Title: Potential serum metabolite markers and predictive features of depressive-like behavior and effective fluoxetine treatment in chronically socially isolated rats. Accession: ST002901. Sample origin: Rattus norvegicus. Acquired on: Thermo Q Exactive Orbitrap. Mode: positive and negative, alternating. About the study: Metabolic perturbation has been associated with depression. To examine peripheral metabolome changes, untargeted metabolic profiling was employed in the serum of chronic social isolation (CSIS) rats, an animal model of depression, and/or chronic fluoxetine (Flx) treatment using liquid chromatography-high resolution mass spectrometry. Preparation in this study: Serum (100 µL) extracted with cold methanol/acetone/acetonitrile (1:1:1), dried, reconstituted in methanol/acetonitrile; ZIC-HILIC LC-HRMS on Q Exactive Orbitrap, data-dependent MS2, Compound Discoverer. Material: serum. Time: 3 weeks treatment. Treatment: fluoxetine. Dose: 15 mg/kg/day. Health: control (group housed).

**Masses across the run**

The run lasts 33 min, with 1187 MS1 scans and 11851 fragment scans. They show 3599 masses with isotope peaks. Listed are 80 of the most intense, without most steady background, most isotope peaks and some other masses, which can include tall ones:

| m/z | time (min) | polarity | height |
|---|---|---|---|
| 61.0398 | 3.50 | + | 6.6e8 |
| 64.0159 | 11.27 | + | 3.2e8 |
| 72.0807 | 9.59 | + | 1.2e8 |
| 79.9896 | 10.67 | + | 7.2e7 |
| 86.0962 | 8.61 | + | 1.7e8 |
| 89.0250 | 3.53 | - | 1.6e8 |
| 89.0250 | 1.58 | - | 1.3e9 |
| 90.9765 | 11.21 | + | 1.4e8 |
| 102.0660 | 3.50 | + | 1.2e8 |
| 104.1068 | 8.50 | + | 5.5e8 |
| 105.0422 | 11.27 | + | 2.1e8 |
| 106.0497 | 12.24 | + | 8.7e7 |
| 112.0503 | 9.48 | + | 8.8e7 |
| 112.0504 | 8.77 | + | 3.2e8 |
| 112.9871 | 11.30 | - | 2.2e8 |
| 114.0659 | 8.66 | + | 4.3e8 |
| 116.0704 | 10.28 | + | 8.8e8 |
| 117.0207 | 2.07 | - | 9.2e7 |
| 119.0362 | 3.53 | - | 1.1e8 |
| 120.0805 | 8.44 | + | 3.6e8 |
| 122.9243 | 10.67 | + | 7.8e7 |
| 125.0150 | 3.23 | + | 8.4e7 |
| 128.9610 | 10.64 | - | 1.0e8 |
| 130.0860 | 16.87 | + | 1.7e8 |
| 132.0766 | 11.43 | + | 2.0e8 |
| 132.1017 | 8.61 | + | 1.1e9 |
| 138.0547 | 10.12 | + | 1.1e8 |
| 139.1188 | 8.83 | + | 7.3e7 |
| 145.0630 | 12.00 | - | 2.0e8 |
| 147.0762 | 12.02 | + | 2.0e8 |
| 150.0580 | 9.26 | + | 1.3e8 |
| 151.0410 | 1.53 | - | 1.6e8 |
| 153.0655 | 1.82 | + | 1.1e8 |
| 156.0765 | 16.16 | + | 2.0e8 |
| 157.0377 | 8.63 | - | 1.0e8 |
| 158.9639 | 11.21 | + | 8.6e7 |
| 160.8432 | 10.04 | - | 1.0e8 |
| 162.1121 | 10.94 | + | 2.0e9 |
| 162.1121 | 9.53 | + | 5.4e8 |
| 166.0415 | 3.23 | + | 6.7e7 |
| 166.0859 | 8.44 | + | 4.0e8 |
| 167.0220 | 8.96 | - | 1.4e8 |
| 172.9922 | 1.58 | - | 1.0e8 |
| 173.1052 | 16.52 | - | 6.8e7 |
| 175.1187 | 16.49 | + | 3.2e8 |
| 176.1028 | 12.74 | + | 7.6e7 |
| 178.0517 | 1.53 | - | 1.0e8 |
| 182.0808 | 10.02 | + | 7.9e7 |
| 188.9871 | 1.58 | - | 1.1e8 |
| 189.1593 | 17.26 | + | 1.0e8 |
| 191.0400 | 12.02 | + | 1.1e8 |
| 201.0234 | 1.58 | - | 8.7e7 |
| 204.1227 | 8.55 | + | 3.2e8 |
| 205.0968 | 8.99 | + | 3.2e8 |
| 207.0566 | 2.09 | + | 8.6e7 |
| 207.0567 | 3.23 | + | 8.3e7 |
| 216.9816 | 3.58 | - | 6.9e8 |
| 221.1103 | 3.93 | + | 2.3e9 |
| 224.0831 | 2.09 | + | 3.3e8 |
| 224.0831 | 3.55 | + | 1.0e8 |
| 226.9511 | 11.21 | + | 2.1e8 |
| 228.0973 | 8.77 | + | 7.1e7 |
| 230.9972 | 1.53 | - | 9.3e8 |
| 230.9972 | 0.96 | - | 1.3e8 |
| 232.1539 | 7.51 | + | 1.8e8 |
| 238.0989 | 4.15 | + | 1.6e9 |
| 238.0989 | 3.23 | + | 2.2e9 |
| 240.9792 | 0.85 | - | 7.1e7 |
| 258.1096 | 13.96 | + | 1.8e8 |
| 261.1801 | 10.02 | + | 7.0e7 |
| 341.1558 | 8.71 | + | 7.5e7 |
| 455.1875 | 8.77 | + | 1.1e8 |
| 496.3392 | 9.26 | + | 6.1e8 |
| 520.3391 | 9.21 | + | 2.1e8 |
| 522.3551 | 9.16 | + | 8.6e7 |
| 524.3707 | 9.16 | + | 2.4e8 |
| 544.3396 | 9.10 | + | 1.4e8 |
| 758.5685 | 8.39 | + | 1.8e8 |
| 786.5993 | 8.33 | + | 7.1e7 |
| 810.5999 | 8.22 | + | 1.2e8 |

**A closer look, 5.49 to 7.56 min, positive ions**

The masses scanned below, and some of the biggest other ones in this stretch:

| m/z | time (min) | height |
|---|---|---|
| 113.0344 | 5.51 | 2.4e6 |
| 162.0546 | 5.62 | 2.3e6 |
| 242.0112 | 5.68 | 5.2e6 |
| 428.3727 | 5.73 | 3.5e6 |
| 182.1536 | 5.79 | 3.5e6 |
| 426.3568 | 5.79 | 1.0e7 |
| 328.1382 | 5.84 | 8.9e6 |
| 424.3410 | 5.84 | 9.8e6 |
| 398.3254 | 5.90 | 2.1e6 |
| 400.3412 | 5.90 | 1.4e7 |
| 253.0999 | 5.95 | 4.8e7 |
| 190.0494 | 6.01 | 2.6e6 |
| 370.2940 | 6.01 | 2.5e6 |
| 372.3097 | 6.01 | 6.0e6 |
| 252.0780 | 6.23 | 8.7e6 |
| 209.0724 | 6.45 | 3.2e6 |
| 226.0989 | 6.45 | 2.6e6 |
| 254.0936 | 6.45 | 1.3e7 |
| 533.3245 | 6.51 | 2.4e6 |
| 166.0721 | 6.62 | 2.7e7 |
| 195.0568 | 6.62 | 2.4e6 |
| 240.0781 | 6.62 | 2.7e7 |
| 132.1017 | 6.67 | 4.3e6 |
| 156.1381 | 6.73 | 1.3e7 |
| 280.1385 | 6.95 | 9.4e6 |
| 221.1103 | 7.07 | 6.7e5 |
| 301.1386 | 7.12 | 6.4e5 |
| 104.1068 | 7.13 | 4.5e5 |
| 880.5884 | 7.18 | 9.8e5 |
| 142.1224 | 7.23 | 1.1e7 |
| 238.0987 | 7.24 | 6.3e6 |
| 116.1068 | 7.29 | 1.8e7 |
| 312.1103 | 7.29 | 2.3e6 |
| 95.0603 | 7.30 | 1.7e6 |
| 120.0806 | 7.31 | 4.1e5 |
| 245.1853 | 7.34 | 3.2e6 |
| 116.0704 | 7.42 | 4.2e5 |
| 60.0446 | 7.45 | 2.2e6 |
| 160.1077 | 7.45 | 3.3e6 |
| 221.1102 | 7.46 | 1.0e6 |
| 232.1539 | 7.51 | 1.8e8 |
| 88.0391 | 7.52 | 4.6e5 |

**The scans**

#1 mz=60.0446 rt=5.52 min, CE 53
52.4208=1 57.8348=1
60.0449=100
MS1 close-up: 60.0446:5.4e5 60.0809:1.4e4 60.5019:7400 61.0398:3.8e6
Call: Ion formula C2H6NO+; adduct and structure open. Possibly formed in the source.

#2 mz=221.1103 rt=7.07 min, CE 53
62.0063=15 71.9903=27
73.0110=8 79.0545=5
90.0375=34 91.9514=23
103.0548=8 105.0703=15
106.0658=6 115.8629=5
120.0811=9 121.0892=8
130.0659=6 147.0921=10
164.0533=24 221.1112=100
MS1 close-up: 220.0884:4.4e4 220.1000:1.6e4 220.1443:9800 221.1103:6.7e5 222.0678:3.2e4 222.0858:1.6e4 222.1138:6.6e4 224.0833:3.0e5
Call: Xylazine, C12H16N2S, [M+H]+, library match (level 2). SMILES Cc1cccc(C)c1NC1=NCCCS1. Belongs to Benzene and substituted derivatives.
Peaks:
  62.0063 CH4NS+
  71.9903 C2H2NS+
  73.0110 C3H5S+
  90.0375 C3H8NS+
  103.0548 C8H7+
  105.0703 C8H9+ (piece *c1c(C)cccc1C)
  106.0658 C7H8N+
  120.0811 C8H10N+ (piece *Nc1c(C)cccc1C)
  121.0892 C8H11N+•
  130.0659 C9H8N+ (loss of C3H9NS)
  147.0921 C9H11N2+ (loss of C3H6S)
  164.0533 C9H10NS+ (loss of C3H7N)
  221.1112 C12H17N2S+ (precursor)

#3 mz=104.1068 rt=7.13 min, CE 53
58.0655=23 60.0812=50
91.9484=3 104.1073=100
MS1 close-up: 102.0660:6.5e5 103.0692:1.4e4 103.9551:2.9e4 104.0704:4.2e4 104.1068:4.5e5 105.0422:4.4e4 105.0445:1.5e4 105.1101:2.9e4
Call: Ion formula C5H14NO+; adduct and structure open. (p = 1.00). Class: Organonitrogen compounds.
Peaks:
  58.0655 C3H8N+ (loss of C2H6O)
  60.0812 C3H10N+ (loss of C2H4O)
  104.1073 C5H14NO+ (precursor)

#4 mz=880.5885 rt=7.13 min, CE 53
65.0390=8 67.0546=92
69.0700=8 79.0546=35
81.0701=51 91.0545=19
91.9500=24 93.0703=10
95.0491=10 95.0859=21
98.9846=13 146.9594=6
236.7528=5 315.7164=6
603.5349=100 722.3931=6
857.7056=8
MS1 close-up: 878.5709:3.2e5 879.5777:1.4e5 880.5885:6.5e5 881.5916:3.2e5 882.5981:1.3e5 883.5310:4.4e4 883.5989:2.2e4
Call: Fragments are those of a phosphatidylinositol. Mass fits PI 36:2, C45H83O13P, as [M+NH4]+.
Peaks:
  65.0390 C5H5+
  67.0546 C5H7+
  69.0700 C5H9+
  79.0546 C6H7+
  81.0701 C6H9+
  91.0545 C7H7+
  93.0703 C7H9+
  95.0491 C6H7O+
  95.0859 C7H11+
  98.9846 H4O4P+
  603.5349 C39H71O4+

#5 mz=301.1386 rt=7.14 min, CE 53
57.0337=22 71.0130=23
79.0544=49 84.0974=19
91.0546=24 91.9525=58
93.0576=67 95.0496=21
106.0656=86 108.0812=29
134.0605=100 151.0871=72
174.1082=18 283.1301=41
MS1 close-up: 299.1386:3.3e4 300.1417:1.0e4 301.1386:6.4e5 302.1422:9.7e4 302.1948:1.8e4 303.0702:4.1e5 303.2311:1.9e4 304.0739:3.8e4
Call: Ion C13H21N2O6+, likely [M+H]+ of C13H20N2O6; structure open. (p = 0.70).
Peaks:
  57.0337 C3H5O+
  71.0130 C3H3O2+
  79.0544 C6H7+
  91.0546 C7H7+
  93.0576 C6H7N+•
  95.0496 C6H7O+
  106.0656 C7H8N+
  108.0812 C7H10N+
  134.0605 C8H8NO+
  151.0871 C8H11N2O+
  283.1301 C13H19N2O5+ (loss of H2O)

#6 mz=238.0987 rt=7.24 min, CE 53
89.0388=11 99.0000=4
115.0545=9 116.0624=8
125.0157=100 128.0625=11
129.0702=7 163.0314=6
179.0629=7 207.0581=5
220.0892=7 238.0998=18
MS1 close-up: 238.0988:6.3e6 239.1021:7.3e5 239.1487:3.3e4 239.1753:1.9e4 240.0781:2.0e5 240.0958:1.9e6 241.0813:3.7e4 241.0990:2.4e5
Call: [M+H]+, C13H16ClNO, CNC1(c2ccccc2Cl)CCCCC1=O, Ketamine [level 2]. (Benzenoids > Benzene and substituted derivatives).
Peaks:
  89.0388 C7H5+
  99.0000 C5H4Cl+
  115.0545 C9H7+
  125.0157 C7H6Cl+ chlorobenzyl
  128.0625 C10H8+•
  129.0702 C10H9+
  163.0314 C10H8Cl+ (loss of C3H9NO)
  238.0998 C13H17ClNO+ (precursor)

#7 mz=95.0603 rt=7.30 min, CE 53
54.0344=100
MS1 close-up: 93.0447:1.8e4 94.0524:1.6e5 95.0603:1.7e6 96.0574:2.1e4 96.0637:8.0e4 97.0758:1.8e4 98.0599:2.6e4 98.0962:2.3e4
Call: Ion formula C5H7N2+; adduct and structure open. (p = 1.00).
Peaks:
  54.0344 C3H4N+ (loss of C2H3N)

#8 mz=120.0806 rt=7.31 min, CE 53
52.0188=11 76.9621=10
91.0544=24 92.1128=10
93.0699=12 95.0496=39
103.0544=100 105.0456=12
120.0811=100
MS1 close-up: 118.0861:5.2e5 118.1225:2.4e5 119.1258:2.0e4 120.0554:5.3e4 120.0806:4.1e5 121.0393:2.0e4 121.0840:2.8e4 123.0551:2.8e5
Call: Ion formula C8H10N+; adduct and structure open. Possibly formed in the source. (p = 1.00).
Peaks:
  52.0188 C3H2N+ (loss of C5H8)
  91.0544 C7H7+ (loss of CH3N)
  93.0699 C7H9+ (loss of HCN)
  103.0544 C8H7+ (loss of NH3)
  120.0811 C8H10N+ (precursor)

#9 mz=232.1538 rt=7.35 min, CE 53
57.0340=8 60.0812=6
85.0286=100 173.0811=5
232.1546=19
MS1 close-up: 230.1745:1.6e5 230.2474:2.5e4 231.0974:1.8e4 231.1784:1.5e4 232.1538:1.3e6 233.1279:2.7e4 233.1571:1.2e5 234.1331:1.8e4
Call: Ion formula C11H22NO4+; adduct and structure open. (p = 1.00). Class: Fatty Acyls.
Peaks:
  57.0340 C3H5O+
  60.0812 C3H10N+
  85.0286 C4H5O2+
  173.0811 C8H13O4+ (loss of C3H9N)
  232.1546 C11H22NO4+ (precursor)

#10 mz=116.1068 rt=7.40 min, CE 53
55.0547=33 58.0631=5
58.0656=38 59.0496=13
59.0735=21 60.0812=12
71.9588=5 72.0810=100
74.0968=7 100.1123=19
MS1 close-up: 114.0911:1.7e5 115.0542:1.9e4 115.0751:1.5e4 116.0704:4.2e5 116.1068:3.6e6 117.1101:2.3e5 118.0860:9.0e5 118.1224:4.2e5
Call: Ion formula C6H14NO+; adduct and structure open. (p = 1.00).
Peaks:
  55.0547 C4H7+ (loss of C2H7NO)
  58.0656 C3H8N+ (loss of C3H6O)
  59.0496 C3H7O+ (loss of C3H7N)
  60.0812 C3H10N+ (loss of C3H4O)
  72.0810 C4H10N+ (loss of C2H4O)
  74.0968 C4H12N+ (loss of C2H2O)

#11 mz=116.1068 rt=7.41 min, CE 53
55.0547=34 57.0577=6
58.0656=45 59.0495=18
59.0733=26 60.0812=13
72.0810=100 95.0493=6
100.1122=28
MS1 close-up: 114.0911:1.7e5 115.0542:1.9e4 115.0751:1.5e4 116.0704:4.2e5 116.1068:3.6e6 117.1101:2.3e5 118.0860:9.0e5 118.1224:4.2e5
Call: Ion formula C6H14NO+; adduct and structure open. (p = 1.00).
Peaks:
  55.0547 C4H7+ (loss of C2H7NO)
  58.0656 C3H8N+ (loss of C3H6O)
  59.0495 C3H7O+ (loss of C3H7N)
  60.0812 C3H10N+ (loss of C3H4O)
  72.0810 C4H10N+ (loss of C2H4O)

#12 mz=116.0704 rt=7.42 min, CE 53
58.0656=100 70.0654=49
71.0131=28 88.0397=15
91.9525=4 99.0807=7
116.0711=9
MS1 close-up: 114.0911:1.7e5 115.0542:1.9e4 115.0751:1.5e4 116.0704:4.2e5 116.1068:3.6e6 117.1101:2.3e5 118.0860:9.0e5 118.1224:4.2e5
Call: Ion C5H10NO2+, likely [M+H]+ of C5H9NO2; structure open. (p = 0.97).
Peaks:
  58.0656 C3H8N+ (loss of C2H2O2)
  70.0654 C4H8N+ (loss of CH2O2)
  71.0131 C3H3O2+ (loss of C2H7N)
  88.0397 C3H6NO2+ (loss of C2H4)
  116.0711 C5H10NO2+ (precursor)

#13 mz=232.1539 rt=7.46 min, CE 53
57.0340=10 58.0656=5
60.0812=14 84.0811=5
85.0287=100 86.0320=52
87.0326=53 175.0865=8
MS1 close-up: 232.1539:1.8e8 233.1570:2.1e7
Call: Ion formula C11H22NO4+; adduct and structure open. (p = 1.00). Class: Fatty Acyls.
Peaks:
  57.0340 C3H5O+
  58.0656 C3H8N+
  60.0812 C3H10N+
  84.0811 C5H10N+
  85.0287 C4H5O2+

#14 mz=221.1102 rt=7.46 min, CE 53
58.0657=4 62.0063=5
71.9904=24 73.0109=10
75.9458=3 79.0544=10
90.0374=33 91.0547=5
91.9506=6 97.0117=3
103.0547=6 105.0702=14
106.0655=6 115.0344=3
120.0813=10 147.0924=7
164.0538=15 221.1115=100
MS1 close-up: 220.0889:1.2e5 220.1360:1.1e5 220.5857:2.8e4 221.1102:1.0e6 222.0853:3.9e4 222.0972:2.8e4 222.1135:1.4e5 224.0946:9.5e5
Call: Level 3: C12H16N2S | [M+H]+ | Xylazine or isomer | Cc1cccc(C)c1NC1=NCCCS1. Belongs to Benzene and substituted derivatives.
Peaks:
  58.0657 C3H8N+
  62.0063 CH4NS+
  71.9904 C2H2NS+
  73.0109 C3H5S+
  90.0374 C3H8NS+
  103.0547 C8H7+
  105.0702 C8H9+
  106.0655 C7H8N+
  120.0813 C8H10N+
  147.0924 C9H11N2+ (loss of C3H6S)
  164.0538 C9H10NS+ (loss of C3H7N)
  221.1115 C12H17N2S+ (precursor)

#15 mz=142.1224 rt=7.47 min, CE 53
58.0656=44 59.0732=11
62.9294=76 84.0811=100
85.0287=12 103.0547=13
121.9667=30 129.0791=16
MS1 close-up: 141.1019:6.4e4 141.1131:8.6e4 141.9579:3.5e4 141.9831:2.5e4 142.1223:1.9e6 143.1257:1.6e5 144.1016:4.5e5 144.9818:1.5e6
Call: Ion formula C8H16NO+; adduct and structure open. (p = 0.97).
Possible structures for C8H16NO [M]+ (probability):
  2-acetyl-1,1-dimethylpyrrolidin-1-ium, CC(=O)C1CCC[N+]1(C)C (0.38)
  CC(=O)C=C(C)[N+](C)(C)C (in silico) (0.03)
  other (0.59)
Peaks:
  58.0656 C3H8N+ (loss of C5H8O)
  84.0811 C5H10N+ (loss of C3H6O)

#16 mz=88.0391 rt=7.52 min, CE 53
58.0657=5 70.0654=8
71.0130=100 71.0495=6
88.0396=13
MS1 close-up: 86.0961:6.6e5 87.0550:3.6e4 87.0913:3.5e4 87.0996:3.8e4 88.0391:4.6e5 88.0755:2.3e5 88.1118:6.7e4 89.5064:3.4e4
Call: Ion formula C3H6NO2+; adduct and structure open. Possibly formed in the source. (p = 0.95).
Peaks:
  71.0130 C3H3O2+ (loss of NH3)
  88.0396 C3H6NO2+ (precursor)

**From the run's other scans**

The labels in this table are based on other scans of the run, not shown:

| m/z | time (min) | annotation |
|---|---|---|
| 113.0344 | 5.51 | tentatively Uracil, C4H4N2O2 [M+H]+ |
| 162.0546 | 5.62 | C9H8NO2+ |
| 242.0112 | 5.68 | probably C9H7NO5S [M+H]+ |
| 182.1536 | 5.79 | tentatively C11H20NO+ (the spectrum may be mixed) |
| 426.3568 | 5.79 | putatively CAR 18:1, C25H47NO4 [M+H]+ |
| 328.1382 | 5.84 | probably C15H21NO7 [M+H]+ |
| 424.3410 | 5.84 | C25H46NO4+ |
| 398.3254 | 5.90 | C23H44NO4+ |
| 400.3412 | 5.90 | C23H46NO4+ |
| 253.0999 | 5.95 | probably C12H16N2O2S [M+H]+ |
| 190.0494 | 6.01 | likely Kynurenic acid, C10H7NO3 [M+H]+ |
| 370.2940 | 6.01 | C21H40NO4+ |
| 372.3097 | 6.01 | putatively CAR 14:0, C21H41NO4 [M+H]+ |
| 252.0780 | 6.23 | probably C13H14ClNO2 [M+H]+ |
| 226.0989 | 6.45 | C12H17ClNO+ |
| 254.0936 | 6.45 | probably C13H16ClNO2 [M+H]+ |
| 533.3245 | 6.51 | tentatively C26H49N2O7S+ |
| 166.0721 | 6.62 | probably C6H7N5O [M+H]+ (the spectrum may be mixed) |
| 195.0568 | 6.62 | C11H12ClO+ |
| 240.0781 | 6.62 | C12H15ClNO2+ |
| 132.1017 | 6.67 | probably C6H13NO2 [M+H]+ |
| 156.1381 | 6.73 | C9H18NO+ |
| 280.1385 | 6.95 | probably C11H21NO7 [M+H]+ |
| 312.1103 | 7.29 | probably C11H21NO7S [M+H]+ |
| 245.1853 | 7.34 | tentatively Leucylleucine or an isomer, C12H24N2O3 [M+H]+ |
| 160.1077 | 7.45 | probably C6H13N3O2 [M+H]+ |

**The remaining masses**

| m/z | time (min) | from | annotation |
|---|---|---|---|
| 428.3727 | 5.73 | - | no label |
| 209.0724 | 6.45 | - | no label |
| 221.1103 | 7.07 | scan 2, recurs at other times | putatively Xylazine, C12H16N2S [M+H]+ (perhaps background, or a peak's tail) |
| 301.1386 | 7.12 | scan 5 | probably C13H20N2O6 [M+H]+ |
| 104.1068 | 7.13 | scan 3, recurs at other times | C5H14NO+ (perhaps background, or a peak's tail) |
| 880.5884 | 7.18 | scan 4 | PI 36:2, C45H83O13P [M+NH4]+ |
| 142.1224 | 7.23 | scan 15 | C8H16NO+ |
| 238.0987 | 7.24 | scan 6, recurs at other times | putatively Ketamine, C13H16ClNO [M+H]+ (perhaps background, or a peak's tail) |
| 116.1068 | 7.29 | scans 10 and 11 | C6H14NO+ |
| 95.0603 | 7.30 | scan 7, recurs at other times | C5H7N2+ (perhaps background, or a peak's tail) |
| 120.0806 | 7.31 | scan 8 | C8H10N+ |
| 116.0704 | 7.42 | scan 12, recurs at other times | probably C5H9NO2 [M+H]+ (perhaps background, or a peak's tail) |
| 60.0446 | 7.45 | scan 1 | probably C2H6NO+ |
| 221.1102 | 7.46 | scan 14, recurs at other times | tentatively Xylazine or an isomer, C12H16N2S [M+H]+ (perhaps background, or a peak's tail) |
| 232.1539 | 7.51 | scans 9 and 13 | C11H22NO4+ |
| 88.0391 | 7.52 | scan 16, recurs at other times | probably C3H6NO2+ (perhaps background, or a peak's tail) |